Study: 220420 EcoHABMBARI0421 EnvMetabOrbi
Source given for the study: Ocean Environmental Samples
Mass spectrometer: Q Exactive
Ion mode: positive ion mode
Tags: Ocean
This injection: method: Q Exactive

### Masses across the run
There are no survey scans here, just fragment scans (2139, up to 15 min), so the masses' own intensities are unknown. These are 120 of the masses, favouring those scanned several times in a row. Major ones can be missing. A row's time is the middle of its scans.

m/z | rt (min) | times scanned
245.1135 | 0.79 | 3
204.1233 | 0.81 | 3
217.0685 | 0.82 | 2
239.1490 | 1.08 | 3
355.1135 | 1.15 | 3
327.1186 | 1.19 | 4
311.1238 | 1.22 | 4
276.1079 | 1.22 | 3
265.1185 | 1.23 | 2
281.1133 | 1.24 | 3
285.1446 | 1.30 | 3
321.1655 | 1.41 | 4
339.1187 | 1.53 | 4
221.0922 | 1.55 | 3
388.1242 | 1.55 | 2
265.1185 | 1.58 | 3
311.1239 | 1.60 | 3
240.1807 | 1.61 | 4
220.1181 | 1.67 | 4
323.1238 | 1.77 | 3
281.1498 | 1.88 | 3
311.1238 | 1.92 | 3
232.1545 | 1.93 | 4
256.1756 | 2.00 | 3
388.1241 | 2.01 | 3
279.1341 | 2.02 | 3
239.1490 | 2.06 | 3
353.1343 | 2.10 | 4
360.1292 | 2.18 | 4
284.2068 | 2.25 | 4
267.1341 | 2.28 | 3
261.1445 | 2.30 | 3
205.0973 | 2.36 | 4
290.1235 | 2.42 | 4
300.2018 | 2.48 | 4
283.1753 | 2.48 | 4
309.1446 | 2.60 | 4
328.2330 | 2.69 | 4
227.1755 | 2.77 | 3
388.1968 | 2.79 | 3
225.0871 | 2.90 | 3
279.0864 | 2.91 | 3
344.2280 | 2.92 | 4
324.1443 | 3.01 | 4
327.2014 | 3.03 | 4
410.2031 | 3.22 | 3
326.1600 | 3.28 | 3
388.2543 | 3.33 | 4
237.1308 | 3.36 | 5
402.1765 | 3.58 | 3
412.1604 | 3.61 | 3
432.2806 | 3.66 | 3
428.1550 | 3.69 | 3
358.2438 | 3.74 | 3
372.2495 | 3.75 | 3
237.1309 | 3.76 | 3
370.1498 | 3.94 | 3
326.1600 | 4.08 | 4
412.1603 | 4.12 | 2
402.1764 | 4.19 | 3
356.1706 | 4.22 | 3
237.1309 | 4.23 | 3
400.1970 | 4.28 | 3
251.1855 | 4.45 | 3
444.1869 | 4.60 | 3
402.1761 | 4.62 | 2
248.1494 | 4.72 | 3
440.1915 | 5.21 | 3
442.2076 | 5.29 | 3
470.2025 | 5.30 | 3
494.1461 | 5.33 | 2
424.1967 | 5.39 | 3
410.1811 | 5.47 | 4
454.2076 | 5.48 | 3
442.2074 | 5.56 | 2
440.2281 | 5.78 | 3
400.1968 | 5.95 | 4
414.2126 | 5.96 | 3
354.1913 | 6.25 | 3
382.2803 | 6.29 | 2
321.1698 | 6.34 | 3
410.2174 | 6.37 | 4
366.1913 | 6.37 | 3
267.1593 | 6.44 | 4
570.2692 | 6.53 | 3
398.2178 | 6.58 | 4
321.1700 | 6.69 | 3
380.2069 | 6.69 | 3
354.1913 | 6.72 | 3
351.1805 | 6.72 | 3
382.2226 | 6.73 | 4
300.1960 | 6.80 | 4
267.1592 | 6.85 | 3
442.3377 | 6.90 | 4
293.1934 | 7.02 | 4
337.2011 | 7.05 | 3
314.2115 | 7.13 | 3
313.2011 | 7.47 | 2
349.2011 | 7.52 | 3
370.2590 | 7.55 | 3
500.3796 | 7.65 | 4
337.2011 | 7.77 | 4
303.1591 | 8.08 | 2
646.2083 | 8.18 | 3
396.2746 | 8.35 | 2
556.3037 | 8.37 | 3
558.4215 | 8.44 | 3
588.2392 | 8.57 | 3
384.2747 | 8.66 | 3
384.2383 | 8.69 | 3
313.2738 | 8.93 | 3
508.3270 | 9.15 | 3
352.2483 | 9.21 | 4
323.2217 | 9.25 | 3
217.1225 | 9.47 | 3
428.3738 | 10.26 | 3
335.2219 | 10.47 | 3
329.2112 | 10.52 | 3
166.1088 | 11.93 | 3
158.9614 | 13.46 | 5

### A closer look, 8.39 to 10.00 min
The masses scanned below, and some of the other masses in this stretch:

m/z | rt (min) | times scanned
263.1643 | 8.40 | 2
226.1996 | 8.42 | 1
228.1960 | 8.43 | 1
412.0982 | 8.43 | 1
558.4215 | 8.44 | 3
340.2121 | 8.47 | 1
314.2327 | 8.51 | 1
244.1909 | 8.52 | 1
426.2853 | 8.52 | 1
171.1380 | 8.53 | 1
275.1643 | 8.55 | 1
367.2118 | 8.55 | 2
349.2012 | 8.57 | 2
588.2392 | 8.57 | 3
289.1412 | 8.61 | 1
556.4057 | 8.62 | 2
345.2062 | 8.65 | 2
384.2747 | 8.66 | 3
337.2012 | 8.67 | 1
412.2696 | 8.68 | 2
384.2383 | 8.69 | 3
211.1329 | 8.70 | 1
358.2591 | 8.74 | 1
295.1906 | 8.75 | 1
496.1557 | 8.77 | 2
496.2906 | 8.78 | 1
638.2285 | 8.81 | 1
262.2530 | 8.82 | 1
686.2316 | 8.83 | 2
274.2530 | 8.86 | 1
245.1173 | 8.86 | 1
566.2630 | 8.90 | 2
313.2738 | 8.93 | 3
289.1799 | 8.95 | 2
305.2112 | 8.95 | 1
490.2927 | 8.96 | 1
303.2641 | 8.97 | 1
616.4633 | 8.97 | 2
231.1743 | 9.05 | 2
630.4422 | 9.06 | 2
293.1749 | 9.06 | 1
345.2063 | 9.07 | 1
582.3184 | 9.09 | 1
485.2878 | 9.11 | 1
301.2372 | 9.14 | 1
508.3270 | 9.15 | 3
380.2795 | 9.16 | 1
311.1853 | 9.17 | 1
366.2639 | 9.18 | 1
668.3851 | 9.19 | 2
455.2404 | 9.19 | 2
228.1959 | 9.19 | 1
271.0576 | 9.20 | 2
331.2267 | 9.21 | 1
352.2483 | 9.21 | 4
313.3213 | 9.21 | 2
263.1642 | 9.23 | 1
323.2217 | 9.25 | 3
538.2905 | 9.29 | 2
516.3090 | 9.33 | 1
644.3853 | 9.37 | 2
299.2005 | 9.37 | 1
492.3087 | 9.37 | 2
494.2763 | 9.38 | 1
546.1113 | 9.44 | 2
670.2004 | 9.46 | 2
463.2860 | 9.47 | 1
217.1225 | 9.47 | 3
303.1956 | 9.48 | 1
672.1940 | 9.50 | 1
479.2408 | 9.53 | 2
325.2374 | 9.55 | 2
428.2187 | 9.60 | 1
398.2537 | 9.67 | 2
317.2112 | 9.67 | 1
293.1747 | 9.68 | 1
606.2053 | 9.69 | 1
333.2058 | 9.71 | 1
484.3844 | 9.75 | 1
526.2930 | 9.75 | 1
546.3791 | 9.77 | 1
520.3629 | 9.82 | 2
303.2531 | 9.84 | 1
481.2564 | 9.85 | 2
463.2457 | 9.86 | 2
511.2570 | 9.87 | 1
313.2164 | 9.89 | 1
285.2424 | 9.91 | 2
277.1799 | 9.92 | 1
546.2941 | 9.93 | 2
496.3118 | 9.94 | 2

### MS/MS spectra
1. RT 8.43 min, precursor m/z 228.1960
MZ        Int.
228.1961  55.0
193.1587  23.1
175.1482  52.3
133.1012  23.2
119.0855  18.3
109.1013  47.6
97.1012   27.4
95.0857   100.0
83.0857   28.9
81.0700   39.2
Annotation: The ion is C13H26NO2+. Confidence 1.00. Likely class: Fatty Acyls.
Fragment ions:
  228.1961 precursor
  193.1587 C13H21O+ (H2O + NH3 lost)
  175.1482 C13H19+ (2 H2O + NH3 lost)
  133.1012 C10H13+
  119.0855 C9H11+
  109.1013 C8H13+ (C5H13NO2 lost)
  97.1012 C7H13+ (C6H13NO2 lost)
  95.0857 C7H11+ (C6H15NO2 lost)
  83.0857 C6H11+ (C7H15NO2 lost)
  81.0700 C6H9+ (C7H17NO2 lost)

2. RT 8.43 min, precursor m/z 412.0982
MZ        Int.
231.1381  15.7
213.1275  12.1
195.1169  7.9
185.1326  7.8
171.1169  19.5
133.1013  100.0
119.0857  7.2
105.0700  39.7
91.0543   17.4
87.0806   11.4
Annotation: Low-mass fragments fit 171.1169 C13H15+, 133.1013 C10H13+, 119.0857 C9H11+, 105.0700 C8H9+, 91.0543 C7H7+, 87.0806 C5H11O+. Candidate ion formulas, none certain: C12H24NNaO11P+ 0.13; C16H18N3O10+ 0.12.

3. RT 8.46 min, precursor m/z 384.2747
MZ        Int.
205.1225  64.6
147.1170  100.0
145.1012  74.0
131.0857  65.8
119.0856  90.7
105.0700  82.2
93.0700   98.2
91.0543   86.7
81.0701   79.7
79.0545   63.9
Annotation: The ion is C21H38NO5+. Confidence 0.99.
Fragment ions:
  205.1225 C13H17O2+
  147.1170 C11H15+
  145.1012 C11H13+
  131.0857 C10H11+
  119.0856 C9H11+
  105.0700 C8H9+
  93.0700 C7H9+
  91.0543 C7H7+
  81.0701 C6H9+
  79.0545 C6H7+

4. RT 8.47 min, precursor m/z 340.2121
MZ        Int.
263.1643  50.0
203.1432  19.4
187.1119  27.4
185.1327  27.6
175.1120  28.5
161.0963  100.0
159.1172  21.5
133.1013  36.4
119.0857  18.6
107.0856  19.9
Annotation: The ion is C18H30NO5+. Confidence 1.00.
Fragment ions:
  263.1643 C16H23O3+ (C2H7NO2 lost)
  203.1432 C14H19O+ (C4H11NO4 lost)
  187.1119 C13H15O+
  185.1327 C14H17+
  175.1120 C12H15O+ (C6H15NO4 lost)
  161.0963 C11H13O+ (C7H17NO4 lost)
  159.1172 C12H15+ (C6H15NO5 lost)
  133.1013 C10H13+
  119.0857 C9H11+
  107.0856 C8H11+

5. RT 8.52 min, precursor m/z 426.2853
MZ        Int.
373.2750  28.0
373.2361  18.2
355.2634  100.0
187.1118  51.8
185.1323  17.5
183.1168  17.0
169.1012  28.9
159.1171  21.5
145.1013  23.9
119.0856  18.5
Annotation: Low-mass fragments fit 169.1012 C13H13+, 159.1171 C12H15+, 145.1013 C11H13+, 119.0856 C9H11+.

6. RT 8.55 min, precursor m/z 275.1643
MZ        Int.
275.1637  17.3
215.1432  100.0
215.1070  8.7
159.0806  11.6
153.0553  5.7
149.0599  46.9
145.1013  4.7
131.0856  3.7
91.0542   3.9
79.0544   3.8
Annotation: The ion is C17H23O3+. Confidence 1.00.
Fragment ions:
  275.1637 precursor
  215.1432 C15H19O+ (C2H4O2 lost)
  215.1070 C14H15O2+ (C3H8O lost)
  159.0806 C11H11O+ (C6H12O2 lost)
  153.0553 C8H9O3+ (C9H14 lost)
  149.0599 C9H9O2+ (C8H14O lost)
  145.1013 C11H13+ (C6H10O3 lost)

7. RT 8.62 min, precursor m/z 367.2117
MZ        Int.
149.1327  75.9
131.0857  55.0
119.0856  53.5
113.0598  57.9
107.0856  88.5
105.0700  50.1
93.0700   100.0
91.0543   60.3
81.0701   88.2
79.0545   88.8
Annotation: Level 3: related to the [M+H]+ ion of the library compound, CC1C2=CC(=O)OC2(O)CC2C1C(O)CC1C(C)(CO)CCCC21C, with +O (+15.9949 Da). Formula C20H30O6, [M+H]+. Likely change: an extra oxygen (hydroxylated or oxidized form). The link is tentative.
Fragment ions:
  131.0857 C10H11+
  119.0856 C9H11+
  113.0598 C6H9O2+
  107.0856 C8H11+
  105.0700 C8H9+
  93.0700 C7H9+
  91.0543 C7H7+
  81.0701 C6H9+
  79.0545 C6H7+

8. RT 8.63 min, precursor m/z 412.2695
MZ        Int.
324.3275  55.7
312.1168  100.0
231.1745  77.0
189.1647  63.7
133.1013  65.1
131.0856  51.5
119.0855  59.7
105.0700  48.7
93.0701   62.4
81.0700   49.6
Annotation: Likely formula C22H34O6 ([M+NH4]+, ion C22H38NO6+). This scan alone may not settle the call. Confidence 0.92.
Fragment ions:
  231.1745 C16H23O+ (C6H15NO5 lost)
  189.1647 C14H21+
  133.1013 C10H13+
  131.0856 C10H11+
  119.0855 C9H11+
  105.0700 C8H9+
  93.0701 C7H9+
  81.0700 C6H9+

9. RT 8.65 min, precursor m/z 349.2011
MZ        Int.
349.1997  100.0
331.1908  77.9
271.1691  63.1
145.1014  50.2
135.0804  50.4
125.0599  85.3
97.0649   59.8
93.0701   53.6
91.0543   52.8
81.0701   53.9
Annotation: Level 3: related to the [M+H]+ ion of 4-Androsten-11beta-ol-3,17-dione, CC12CC(O)C3C(CCC4=CC(=O)CCC43C)C1CCC2=O, with +CH2O2 (+46.0055 Da). Ion C20H29O5+, neutral C20H28O5. Treat the relationship as a lead only.
Fragment ions:
  349.1997 precursor
  145.1014 C11H13+
  135.0804 C9H11O+
  125.0599 C7H9O2+
  97.0649 C6H9O+
  93.0701 C7H9+
  91.0543 C7H7+
  81.0701 C6H9+

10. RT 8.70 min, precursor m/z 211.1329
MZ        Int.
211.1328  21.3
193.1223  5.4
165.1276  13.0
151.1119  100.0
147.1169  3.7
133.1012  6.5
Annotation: Likely formula C12H18O3 ([M+H]+, ion C12H19O3+). Confidence 0.92.
Fragment ions:
  211.1328 precursor
  193.1223 C12H17O2+ (H2O lost)
  165.1276 C11H17O+ (CH2O2 lost)
  151.1119 C10H15O+ (C2H4O2 lost)
  133.1012 C10H13+ (C2H6O3 lost)
Ranked candidates for C12H18O3 [M+H]+:
  Jasmonic acid, CCC=CCC1C(=O)CCC1CC(=O)O 21%
  CCCc1oc(CCC(=O)O)c(C)c1C (in silico) 9%
  something else 70%

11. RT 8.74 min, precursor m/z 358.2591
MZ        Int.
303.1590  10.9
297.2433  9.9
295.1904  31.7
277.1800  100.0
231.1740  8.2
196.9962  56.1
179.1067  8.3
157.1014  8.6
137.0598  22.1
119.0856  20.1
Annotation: Likely formula C19H32O5 ([M+NH4]+, ion C19H36NO5+). Confidence 0.97.
Fragment ions:
  297.2433 C18H33O3+ (CH3NO2 lost)
  295.1904 C17H27O4+
  277.1800 C17H25O3+
  231.1740 C16H23O+
  179.1067 C11H15O2+
  157.1014 C12H13+
  137.0598 C8H9O2+
  119.0856 C9H11+

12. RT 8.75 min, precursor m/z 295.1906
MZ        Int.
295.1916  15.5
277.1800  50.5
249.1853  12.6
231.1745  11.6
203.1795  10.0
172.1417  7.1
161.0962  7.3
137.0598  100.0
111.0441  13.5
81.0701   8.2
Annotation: The ion is C17H27O4+. Confidence 0.99.
Fragment ions:
  295.1916 precursor
  277.1800 C17H25O3+ (H2O lost)
  249.1853 C16H25O2+ (CH2O2 lost)
  231.1745 C16H23O+ (CH2O2 + H2O lost)
  203.1795 C15H23+ (C2H4O4 lost)
  161.0962 C11H13O+ (C6H14O3 lost)
  137.0598 C8H9O2+ (C9H18O2 lost)
  111.0441 C6H7O2+ (C11H20O2 lost)
  81.0701 C6H9+

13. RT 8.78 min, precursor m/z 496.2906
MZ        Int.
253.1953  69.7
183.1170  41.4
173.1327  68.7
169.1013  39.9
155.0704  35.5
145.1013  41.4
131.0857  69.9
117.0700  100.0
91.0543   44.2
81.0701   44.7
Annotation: Likely formula C26H38O8 ([M+NH4]+, ion C26H42NO8+). Confidence 0.97.
Fragment ions:
  253.1953 C19H25+
  183.1170 C14H15+
  173.1327 C13H17+
  169.1013 C13H13+
  155.0704 C8H11O3+
  145.1013 C11H13+
  131.0857 C10H11+
  117.0700 C9H9+
  91.0543 C7H7+
  81.0701 C6H9+

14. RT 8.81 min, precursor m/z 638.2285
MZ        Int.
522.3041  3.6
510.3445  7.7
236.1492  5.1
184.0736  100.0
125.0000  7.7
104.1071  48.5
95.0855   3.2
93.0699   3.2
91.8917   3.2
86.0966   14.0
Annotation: Low-mass fragments fit 104.1071 C5H14NO+, 86.0966 C5H12N+. Candidate ion formulas, none certain: C26H40NO17+ 0.71.

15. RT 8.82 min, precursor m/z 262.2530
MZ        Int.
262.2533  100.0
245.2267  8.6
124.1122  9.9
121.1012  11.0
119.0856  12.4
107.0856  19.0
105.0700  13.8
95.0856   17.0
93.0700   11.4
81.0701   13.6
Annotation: The ion is C18H32N+. Confidence 1.00.
Fragment ions:
  262.2533 precursor
  245.2267 C18H29+ (NH3 lost)
  124.1122 C8H14N+ (C10H18 lost)
  121.1012 C9H13+ (C9H19N lost)
  119.0856 C9H11+ (C9H21N lost)
  107.0856 C8H11+ (C10H21N lost)
  105.0700 C8H9+ (C10H23N lost)
  95.0856 C7H11+ (C11H21N lost)
  93.0700 C7H9+ (C11H23N lost)
  81.0701 C6H9+ (C12H23N lost)

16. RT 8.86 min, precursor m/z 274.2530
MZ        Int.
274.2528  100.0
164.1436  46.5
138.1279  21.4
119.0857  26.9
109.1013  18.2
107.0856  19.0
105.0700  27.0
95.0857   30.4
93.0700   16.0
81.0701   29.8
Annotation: Likely formula C19H31N ([M+H]+, ion C19H32N+). Confidence 0.75.
Fragment ions:
  274.2528 precursor
  164.1436 C11H18N+ (C8H14 lost)
  138.1279 C9H16N+ (C10H16 lost)
  119.0857 C9H11+ (C10H21N lost)
  109.1013 C8H13+ (C11H19N lost)
  107.0856 C8H11+ (C11H21N lost)
  105.0700 C8H9+ (C11H23N lost)
  95.0857 C7H11+ (C12H21N lost)
  93.0700 C7H9+ (C12H23N lost)
  81.0701 C6H9+ (C13H23N lost)

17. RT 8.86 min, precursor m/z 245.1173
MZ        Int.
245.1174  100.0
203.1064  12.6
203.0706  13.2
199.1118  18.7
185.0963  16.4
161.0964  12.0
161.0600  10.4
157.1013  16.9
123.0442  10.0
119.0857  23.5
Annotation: Level 3: related to the [M+H]+ ion of Terrecyclic Acid, C=C1C(=O)CC2C3CCC(C(=O)O)C12CC3(C)C, with -H4 (-4.0313 Da). Formula C15H16O3, [M+H]+. The formula is firmer than the structure.
Fragment ions:
  245.1174 precursor
  203.1064 C13H15O2+ (C2H2O lost)
  199.1118 C14H15O+ (CH2O2 lost)
  185.0963 C13H13O+ (C2H4O2 lost)
  161.0964 C11H13O+ (C4H4O2 lost)
  161.0600 C10H9O2+ (C5H8O lost)
  157.1013 C12H13+ (C3H4O3 lost)
  119.0857 C9H11+ (C6H6O3 lost)

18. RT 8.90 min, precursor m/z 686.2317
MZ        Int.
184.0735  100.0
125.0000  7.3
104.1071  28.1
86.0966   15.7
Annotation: Low-mass fragments fit 104.1071 C5H14NO+, 86.0966 C5H12N+.

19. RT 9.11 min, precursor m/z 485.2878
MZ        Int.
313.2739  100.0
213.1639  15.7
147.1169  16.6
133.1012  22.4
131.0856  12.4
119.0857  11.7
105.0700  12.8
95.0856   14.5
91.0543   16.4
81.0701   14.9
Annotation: Ion formula probably C22H46O9P+. This ion alone may not settle the call. Confidence 0.78.
Fragment ions:
  313.2739 C19H37O3+ (C3H9O6P lost)
  213.1639 C16H21+
  147.1169 C11H15+
  133.1012 C10H13+
  131.0856 C10H11+
  119.0857 C9H11+
  105.0700 C8H9+
  95.0856 C7H11+
  91.0543 C7H7+
  81.0701 C6H9+

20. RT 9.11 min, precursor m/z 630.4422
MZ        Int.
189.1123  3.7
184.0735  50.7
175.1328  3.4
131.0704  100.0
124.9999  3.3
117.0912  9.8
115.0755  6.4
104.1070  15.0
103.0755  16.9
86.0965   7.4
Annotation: Low-mass fragments fit 131.0704 C6H11O3+, 117.0912 C6H13O2+, 115.0755 C6H11O2+, 104.1070 C5H14NO+, 103.0755 C5H11O2+, 86.0965 C5H12N+.

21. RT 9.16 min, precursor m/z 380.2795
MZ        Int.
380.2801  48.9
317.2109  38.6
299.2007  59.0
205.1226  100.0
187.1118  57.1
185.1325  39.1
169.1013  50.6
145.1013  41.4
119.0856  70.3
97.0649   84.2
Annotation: The ion is C22H38NO4+. Confidence 1.00.
Fragment ions:
  380.2801 precursor
  317.2109 C20H29O3+
  299.2007 C20H27O2+
  205.1226 C13H17O2+ (C9H21NO2 lost)
  187.1118 C13H15O+
  185.1325 C14H17+
  169.1013 C13H13+
  145.1013 C11H13+
  119.0856 C9H11+
  97.0649 C6H9O+

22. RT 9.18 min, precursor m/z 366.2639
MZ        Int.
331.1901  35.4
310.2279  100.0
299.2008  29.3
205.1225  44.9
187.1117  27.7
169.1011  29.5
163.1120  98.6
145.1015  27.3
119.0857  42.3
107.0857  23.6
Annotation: Ion formula probably C21H36NO4+. This ion alone may not settle the call. Confidence 0.85.
Fragment ions:
  299.2008 C20H27O2+
  205.1225 C13H17O2+ (C8H19NO2 lost)
  187.1117 C13H15O+
  169.1011 C13H13+
  163.1120 C11H15O+
  145.1015 C11H13+
  119.0857 C9H11+
  107.0857 C8H11+

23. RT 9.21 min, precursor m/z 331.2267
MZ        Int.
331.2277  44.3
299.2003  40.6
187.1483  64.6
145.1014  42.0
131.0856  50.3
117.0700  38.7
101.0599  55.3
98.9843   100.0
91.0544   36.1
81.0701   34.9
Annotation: The ion is C21H31O3+. Confidence 1.00.
Fragment ions:
  331.2277 precursor
  299.2003 C20H27O2+ (CH4O lost)
  187.1483 C14H19+ (C7H12O3 lost)
  145.1014 C11H13+ (C10H18O3 lost)
  131.0856 C10H11+
  117.0700 C9H9+
  101.0599 C5H9O2+
  91.0544 C7H7+
  81.0701 C6H9+

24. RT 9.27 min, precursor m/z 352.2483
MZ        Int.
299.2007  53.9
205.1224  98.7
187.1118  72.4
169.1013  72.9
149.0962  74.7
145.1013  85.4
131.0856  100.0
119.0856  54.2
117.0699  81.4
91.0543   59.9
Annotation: Likely formula C20H30O4 ([M+NH4]+, ion C20H34NO4+). Confidence 0.98.
Fragment ions:
  299.2007 C20H27O2+ (2 H2O + NH3 lost)
  205.1224 C13H17O2+ (C7H17NO2 lost)
  187.1118 C13H15O+
  169.1013 C13H13+
  149.0962 C10H13O+
  145.1013 C11H13+
  131.0856 C10H11+
  119.0856 C9H11+
  117.0699 C9H9+
  91.0543 C7H7+

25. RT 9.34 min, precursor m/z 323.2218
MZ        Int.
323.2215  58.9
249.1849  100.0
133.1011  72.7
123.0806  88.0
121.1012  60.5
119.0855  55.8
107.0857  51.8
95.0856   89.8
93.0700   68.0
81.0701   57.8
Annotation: The ion is C19H31O4+. Confidence 1.00.
Fragment ions:
  323.2215 precursor
  249.1849 C16H25O2+ (C3H6O2 lost)
  133.1011 C10H13+ (C9H18O4 lost)
  123.0806 C8H11O+
  121.1012 C9H13+
  119.0855 C9H11+
  107.0857 C8H11+
  95.0856 C7H11+
  93.0700 C7H9+
  81.0701 C6H9+

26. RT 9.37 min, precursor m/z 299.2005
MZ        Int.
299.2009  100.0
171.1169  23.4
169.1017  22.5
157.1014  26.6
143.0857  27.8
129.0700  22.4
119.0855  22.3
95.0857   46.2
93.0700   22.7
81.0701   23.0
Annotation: The ion is C20H27O2+. Confidence 1.00.
Fragment ions:
  299.2009 precursor
  171.1169 C13H15+ (C7H12O2 lost)
  169.1017 C13H13+ (C7H14O2 lost)
  157.1014 C12H13+ (C8H14O2 lost)
  143.0857 C11H11+ (C9H16O2 lost)
  129.0700 C10H9+ (C10H18O2 lost)
  119.0855 C9H11+ (C11H16O2 lost)
  95.0857 C7H11+
  93.0700 C7H9+
  81.0701 C6H9+

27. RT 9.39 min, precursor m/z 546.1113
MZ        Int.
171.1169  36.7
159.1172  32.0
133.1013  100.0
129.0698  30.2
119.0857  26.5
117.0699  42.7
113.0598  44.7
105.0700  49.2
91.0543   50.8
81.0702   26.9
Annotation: Low-mass fragments fit 171.1169 C13H15+, 159.1172 C12H15+, 133.1013 C10H13+, 129.0698 C10H9+, 119.0857 C9H11+, 117.0699 C9H9+, 113.0598 C6H9O2+, 105.0700 C8H9+, 91.0543 C7H7+, 81.0702 C6H9+.

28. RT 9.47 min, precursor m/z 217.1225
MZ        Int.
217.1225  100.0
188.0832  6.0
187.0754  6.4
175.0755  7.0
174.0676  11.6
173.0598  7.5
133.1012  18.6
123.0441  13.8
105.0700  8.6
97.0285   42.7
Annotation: The ion is C14H17O2+. Confidence 1.00.
Fragment ions:
  217.1225 precursor
  188.0832 C12H12O2+•
  187.0754 C12H11O2+ (C2H6 lost)
  175.0755 C11H11O2+ (C3H6 lost)
  174.0676 C11H10O2+•
  173.0598 C11H9O2+ (C3H8 lost)
  133.1012 C10H13+ (C4H4O2 lost)
  123.0441 C7H7O2+ (C7H10 lost)
  105.0700 C8H9+ (C6H8O2 lost)
  97.0285 C5H5O2+ (C9H12 lost)

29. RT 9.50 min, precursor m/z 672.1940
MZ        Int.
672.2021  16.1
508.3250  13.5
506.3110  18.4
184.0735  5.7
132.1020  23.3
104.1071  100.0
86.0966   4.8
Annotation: Low-mass fragments fit 132.1020 C6H14NO2+, 104.1071 C5H14NO+.

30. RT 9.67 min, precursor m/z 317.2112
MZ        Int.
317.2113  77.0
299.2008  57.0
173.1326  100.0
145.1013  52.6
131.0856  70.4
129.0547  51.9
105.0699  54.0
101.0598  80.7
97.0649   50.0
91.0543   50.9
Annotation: The ion is C20H29O3+. Confidence 1.00.
Fragment ions:
  317.2113 precursor
  299.2008 C20H27O2+ (H2O lost)
  173.1326 C13H17+ (C7H12O3 lost)
  145.1013 C11H13+ (C9H16O3 lost)
  131.0856 C10H11+ (C10H18O3 lost)
  129.0547 C6H9O3+ (C14H20 lost)
  105.0699 C8H9+
  101.0598 C5H9O2+
  97.0649 C6H9O+
  91.0543 C7H7+

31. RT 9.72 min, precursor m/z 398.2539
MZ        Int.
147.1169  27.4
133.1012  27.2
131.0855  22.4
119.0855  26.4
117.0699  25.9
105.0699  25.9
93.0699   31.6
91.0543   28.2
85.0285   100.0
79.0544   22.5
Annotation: The ion is C21H36NO6+. Confidence 0.98.
Fragment ions:
  147.1169 C11H15+
  133.1012 C10H13+
  131.0855 C10H11+
  119.0855 C9H11+
  117.0699 C9H9+
  105.0699 C8H9+
  93.0699 C7H9+
  91.0543 C7H7+
  85.0285 C4H5O2+
  79.0544 C6H7+

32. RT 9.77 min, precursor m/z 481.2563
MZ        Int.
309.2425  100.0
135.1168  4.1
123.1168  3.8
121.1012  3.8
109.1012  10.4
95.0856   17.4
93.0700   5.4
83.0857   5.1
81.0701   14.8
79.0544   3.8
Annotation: Lipid LPG 16:2 (C22H41O9P, [M+H]+); chains and positions are not fixed. Confidence 0.91.
Fragment ions:
  309.2425 C19H33O3+ (C3H9O6P lost)
  135.1168 C10H15+
  109.1012 C8H13+
  95.0856 C7H11+
  93.0700 C7H9+
  83.0857 C6H11+
  81.0701 C6H9+

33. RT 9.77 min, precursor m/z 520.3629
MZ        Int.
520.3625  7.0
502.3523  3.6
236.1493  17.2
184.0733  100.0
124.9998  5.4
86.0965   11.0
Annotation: lyso-DGTS or lyso-DGTA betaine lipid; LDGTS 20:5; C30H49NO6; [M+H]+.
Fragment ions:
  520.3625 precursor
  236.1493 C10H22NO5+

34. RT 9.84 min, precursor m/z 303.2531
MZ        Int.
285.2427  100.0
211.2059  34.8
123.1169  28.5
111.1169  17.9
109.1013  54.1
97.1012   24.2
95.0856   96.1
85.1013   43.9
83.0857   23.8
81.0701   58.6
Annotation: Tentatively the lipid MG 14:0 (C17H34O4, [M+H]+). Confidence 0.62.
Fragment ions:
  285.2427 C17H33O3+ (H2O lost)
  211.2059 C14H27O+ (C3H8O3 lost)
  123.1169 C9H15+
  111.1169 C8H15+ (C9H20O4 lost)
  109.1013 C8H13+
  97.1012 C7H13+
  95.0856 C7H11+
  85.1013 C6H13+
  83.0857 C6H11+
  81.0701 C6H9+

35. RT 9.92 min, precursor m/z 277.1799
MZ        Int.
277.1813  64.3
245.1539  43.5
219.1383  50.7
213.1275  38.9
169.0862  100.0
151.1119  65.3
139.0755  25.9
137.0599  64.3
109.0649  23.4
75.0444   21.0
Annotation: The ion is C17H25O3+. Confidence 1.00.
Fragment ions:
  277.1813 precursor
  245.1539 C16H21O2+ (CH4O lost)
  219.1383 C14H19O2+ (C3H6O lost)
  213.1275 C15H17O+
  169.0862 C9H13O3+ (C8H12 lost)
  151.1119 C10H15O+ (C7H10O2 lost)
  139.0755 C8H11O2+ (C9H14O lost)
  137.0599 C8H9O2+ (C9H16O lost)
  109.0649 C7H9O+ (C10H16O2 lost)
  75.0444 C3H7O2+

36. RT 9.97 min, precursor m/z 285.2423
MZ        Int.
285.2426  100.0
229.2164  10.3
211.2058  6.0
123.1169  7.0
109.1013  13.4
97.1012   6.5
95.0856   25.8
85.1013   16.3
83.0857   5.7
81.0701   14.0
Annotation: Elutes with scan 34, and together they fit one molecule, C17H34O4, as [M+H]+ there and [M+H-H2O]+ here. So this ion is probably C17H33O3+.
Fragment ions:
  285.2426 precursor
  229.2164 C14H29O2+ (C3H4O lost)
  211.2058 C14H27O+ (C3H6O2 lost)
  123.1169 C9H15+ (C8H18O3 lost)
  109.1013 C8H13+ (C9H20O3 lost)
  97.1012 C7H13+ (C10H20O3 lost)
  95.0856 C7H11+ (C10H22O3 lost)
  85.1013 C6H13+
  83.0857 C6H11+
  81.0701 C6H9+

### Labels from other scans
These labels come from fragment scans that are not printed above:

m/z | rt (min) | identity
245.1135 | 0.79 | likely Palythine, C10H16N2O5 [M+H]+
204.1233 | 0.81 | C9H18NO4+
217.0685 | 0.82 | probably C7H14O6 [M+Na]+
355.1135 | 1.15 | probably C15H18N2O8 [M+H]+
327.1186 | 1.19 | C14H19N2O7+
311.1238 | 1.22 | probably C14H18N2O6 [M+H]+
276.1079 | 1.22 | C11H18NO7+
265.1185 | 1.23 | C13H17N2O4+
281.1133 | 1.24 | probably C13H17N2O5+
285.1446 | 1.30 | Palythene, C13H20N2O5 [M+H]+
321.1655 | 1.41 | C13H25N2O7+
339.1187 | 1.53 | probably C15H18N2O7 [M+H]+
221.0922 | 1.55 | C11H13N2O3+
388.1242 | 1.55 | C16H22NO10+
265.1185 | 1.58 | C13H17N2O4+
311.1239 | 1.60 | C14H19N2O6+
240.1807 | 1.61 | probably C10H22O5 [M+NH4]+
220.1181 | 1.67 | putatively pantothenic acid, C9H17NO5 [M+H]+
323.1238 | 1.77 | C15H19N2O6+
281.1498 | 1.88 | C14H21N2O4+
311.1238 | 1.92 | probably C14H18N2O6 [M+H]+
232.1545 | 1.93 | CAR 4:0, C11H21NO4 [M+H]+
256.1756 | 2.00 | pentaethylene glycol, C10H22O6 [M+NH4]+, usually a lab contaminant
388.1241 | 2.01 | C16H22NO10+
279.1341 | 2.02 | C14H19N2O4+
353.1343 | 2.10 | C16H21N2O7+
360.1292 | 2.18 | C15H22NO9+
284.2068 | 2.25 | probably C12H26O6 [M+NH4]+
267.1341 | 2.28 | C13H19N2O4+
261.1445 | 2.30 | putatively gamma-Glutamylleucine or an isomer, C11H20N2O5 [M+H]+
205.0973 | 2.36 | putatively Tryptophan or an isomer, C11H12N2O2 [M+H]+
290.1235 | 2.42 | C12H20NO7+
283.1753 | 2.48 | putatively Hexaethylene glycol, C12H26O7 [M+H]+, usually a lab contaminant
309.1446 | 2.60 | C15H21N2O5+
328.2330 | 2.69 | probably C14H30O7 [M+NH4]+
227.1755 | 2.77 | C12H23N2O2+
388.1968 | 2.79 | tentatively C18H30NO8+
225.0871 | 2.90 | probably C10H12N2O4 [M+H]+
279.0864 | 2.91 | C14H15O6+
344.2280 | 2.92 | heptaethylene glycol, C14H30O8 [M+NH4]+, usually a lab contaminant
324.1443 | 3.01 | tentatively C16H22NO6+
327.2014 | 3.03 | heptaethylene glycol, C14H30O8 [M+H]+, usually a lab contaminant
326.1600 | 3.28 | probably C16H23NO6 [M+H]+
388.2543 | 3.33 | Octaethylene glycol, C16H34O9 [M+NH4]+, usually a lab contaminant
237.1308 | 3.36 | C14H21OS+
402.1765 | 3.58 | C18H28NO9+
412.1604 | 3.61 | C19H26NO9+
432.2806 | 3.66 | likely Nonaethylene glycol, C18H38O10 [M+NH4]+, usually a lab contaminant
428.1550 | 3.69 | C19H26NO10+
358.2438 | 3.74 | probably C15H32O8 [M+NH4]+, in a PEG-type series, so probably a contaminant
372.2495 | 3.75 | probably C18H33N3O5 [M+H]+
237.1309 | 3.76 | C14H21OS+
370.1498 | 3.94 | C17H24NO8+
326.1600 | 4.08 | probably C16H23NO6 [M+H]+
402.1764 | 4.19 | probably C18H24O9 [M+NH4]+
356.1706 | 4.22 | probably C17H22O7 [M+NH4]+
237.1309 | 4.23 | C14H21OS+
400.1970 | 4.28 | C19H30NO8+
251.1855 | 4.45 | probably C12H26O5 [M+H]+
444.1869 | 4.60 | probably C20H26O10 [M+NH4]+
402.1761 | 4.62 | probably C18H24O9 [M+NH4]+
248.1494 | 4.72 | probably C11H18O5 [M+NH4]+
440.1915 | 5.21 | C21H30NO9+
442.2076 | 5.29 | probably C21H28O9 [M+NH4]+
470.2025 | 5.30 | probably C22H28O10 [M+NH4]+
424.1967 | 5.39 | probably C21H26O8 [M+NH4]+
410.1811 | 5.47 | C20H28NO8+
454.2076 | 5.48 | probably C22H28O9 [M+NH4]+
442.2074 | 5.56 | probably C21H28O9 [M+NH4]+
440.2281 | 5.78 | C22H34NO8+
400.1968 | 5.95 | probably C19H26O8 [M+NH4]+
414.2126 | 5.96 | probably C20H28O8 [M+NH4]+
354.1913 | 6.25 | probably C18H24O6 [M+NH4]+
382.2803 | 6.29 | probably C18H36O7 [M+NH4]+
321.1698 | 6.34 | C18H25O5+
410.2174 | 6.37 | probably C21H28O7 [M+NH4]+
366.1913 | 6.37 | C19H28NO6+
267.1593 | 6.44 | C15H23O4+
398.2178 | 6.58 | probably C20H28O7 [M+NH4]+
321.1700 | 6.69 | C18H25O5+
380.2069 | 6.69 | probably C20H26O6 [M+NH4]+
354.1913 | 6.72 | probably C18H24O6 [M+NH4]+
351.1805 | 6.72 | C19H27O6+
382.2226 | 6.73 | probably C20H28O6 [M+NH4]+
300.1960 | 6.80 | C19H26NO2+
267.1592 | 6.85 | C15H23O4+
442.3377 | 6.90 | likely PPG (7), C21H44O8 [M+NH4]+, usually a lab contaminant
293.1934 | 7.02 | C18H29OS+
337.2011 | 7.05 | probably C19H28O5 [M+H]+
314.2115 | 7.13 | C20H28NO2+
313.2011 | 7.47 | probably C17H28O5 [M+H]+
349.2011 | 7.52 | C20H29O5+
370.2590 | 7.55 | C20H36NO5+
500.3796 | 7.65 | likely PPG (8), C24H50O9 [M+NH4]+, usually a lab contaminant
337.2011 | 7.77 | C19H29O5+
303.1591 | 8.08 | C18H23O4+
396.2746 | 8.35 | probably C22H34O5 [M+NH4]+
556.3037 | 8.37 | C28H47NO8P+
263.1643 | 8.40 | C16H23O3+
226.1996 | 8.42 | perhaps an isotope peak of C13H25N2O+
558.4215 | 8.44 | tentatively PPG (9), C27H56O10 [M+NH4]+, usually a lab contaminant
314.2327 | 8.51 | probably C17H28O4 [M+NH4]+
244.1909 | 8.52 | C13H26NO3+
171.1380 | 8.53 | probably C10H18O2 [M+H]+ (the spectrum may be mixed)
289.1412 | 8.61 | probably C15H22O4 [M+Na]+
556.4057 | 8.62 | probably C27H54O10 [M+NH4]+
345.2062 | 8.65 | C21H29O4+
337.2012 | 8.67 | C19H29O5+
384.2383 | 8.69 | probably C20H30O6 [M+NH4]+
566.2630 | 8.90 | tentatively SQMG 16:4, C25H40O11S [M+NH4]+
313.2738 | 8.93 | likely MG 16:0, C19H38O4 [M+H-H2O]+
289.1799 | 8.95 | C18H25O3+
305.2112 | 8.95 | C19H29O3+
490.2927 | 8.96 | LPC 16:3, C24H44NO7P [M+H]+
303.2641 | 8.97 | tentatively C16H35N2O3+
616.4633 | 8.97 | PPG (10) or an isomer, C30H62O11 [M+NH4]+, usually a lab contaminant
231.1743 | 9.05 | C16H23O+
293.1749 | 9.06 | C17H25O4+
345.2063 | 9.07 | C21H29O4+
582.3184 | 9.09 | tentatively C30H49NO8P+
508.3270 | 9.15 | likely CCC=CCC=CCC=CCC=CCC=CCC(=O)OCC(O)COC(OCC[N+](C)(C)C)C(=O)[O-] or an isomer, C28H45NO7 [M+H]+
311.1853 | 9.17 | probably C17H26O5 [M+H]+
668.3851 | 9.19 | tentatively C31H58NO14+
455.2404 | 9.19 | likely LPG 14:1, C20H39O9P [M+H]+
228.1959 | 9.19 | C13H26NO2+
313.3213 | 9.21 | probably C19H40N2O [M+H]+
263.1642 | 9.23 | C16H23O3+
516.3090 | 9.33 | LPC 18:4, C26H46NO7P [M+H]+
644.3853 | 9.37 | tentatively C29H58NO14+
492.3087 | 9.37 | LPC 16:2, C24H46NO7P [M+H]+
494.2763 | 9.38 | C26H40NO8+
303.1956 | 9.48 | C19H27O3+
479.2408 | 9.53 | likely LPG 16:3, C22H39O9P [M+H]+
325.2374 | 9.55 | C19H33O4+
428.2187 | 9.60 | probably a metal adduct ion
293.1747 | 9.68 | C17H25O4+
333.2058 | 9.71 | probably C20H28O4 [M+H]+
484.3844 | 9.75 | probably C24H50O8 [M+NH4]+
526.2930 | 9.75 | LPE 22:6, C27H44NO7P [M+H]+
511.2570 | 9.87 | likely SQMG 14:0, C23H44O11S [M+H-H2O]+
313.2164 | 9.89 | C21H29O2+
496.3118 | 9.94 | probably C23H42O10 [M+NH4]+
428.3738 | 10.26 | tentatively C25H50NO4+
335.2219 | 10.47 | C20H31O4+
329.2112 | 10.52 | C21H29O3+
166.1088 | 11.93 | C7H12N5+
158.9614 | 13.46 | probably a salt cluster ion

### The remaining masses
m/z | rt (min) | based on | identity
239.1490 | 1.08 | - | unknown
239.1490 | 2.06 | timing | probably [M+H]+ of the molecule that gives 256.1756 (pentaethylene glycol), usually a lab contaminant
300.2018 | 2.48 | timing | probably [M+NH4]+ of the molecule that gives 283.1753 (putatively Hexaethylene glycol), usually a lab contaminant
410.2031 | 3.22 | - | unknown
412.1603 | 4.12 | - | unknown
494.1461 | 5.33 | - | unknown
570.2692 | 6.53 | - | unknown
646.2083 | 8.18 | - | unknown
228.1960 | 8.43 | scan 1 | C13H26NO2+
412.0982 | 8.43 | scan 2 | unknown
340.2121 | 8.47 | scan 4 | C18H30NO5+
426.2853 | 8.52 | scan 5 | unknown
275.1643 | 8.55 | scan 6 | C17H23O3+
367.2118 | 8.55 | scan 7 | probably C20H30O6 [M+H]+
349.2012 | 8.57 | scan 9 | probably C20H28O5 [M+H]+
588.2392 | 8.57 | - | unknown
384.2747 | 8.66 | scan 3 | C21H38NO5+
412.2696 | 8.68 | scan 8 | probably C22H34O6 [M+NH4]+
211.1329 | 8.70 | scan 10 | probably C12H18O3 [M+H]+
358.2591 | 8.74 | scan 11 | probably C19H32O5 [M+NH4]+
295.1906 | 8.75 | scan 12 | C17H27O4+
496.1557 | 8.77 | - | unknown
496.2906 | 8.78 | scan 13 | probably C26H38O8 [M+NH4]+
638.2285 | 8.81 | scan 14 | unknown
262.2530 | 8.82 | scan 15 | C18H32N+
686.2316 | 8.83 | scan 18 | unknown
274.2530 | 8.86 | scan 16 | probably C19H31N [M+H]+
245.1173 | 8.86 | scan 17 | probably C15H16O3 [M+H]+
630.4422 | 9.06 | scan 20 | unknown
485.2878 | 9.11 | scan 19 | tentatively C22H46O9P+
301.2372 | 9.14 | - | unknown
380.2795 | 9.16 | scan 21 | C22H38NO4+
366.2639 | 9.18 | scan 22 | tentatively C21H36NO4+
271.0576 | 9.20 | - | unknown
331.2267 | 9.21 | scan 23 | C21H31O3+
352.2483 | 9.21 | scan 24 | probably C20H30O4 [M+NH4]+
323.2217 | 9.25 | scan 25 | C19H31O4+
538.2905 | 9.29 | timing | probably [M+Na]+ of the molecule that gives 516.3090 (LPC 18:4)
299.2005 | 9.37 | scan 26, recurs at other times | C20H27O2+ (perhaps background, or a peak's tail)
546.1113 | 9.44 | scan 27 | unknown
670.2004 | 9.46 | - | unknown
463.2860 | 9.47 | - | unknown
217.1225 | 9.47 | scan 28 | C14H17O2+
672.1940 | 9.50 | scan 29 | unknown
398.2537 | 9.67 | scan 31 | C21H36NO6+
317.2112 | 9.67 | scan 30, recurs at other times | C20H29O3+ (perhaps background, or a peak's tail)
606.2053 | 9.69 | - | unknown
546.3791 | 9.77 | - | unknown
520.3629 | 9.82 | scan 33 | LDGTS 20:5, C30H49NO6 [M+H]+
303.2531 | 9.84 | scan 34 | tentatively MG 14:0, C17H34O4 [M+H]+
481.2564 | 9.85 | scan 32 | LPG 16:2, C22H41O9P [M+H]+
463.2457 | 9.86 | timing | probably [M+H-H2O]+ of the molecule that gives 481.2564 (LPG 16:2)
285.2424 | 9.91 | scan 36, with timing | probably [M+H-H2O]+ of the molecule that gives 303.2531 (tentatively MG 14:0)
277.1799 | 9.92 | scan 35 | C17H25O3+
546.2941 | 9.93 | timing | probably [M+NH4]+ of the molecule that gives 511.2570 (likely SQMG 14:0)

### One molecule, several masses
- At 2.00 min, 2 masses probably come from one molecule, pentaethylene glycol (C10H22O6), usually a lab contaminant: 256.1756 [M+NH4]+ and 239.1490 [M+H]+.
- At 2.48 min, 2 masses probably come from one molecule, putatively Hexaethylene glycol (C12H26O7), usually a lab contaminant: 283.1753 [M+H]+ and 300.2018 [M+NH4]+.
- At 9.33 min, 2 masses probably come from one molecule, LPC 18:4 (C26H46NO7P): 516.3090 [M+H]+ and 538.2905 [M+Na]+.
- At 9.84 min, 2 masses probably come from one molecule, tentatively MG 14:0 (C17H34O4): 303.2531 [M+H]+ and 285.2424 [M+H-H2O]+.
- At 9.85 min, 2 masses probably come from one molecule, LPG 16:2 (C22H41O9P): 481.2564 [M+H]+ and 463.2457 [M+H-H2O]+.
- At 9.87 min, 2 masses probably come from one molecule, likely SQMG 14:0 (C23H44O11S): 511.2570 [M+H-H2O]+ and 546.2941 [M+NH4]+.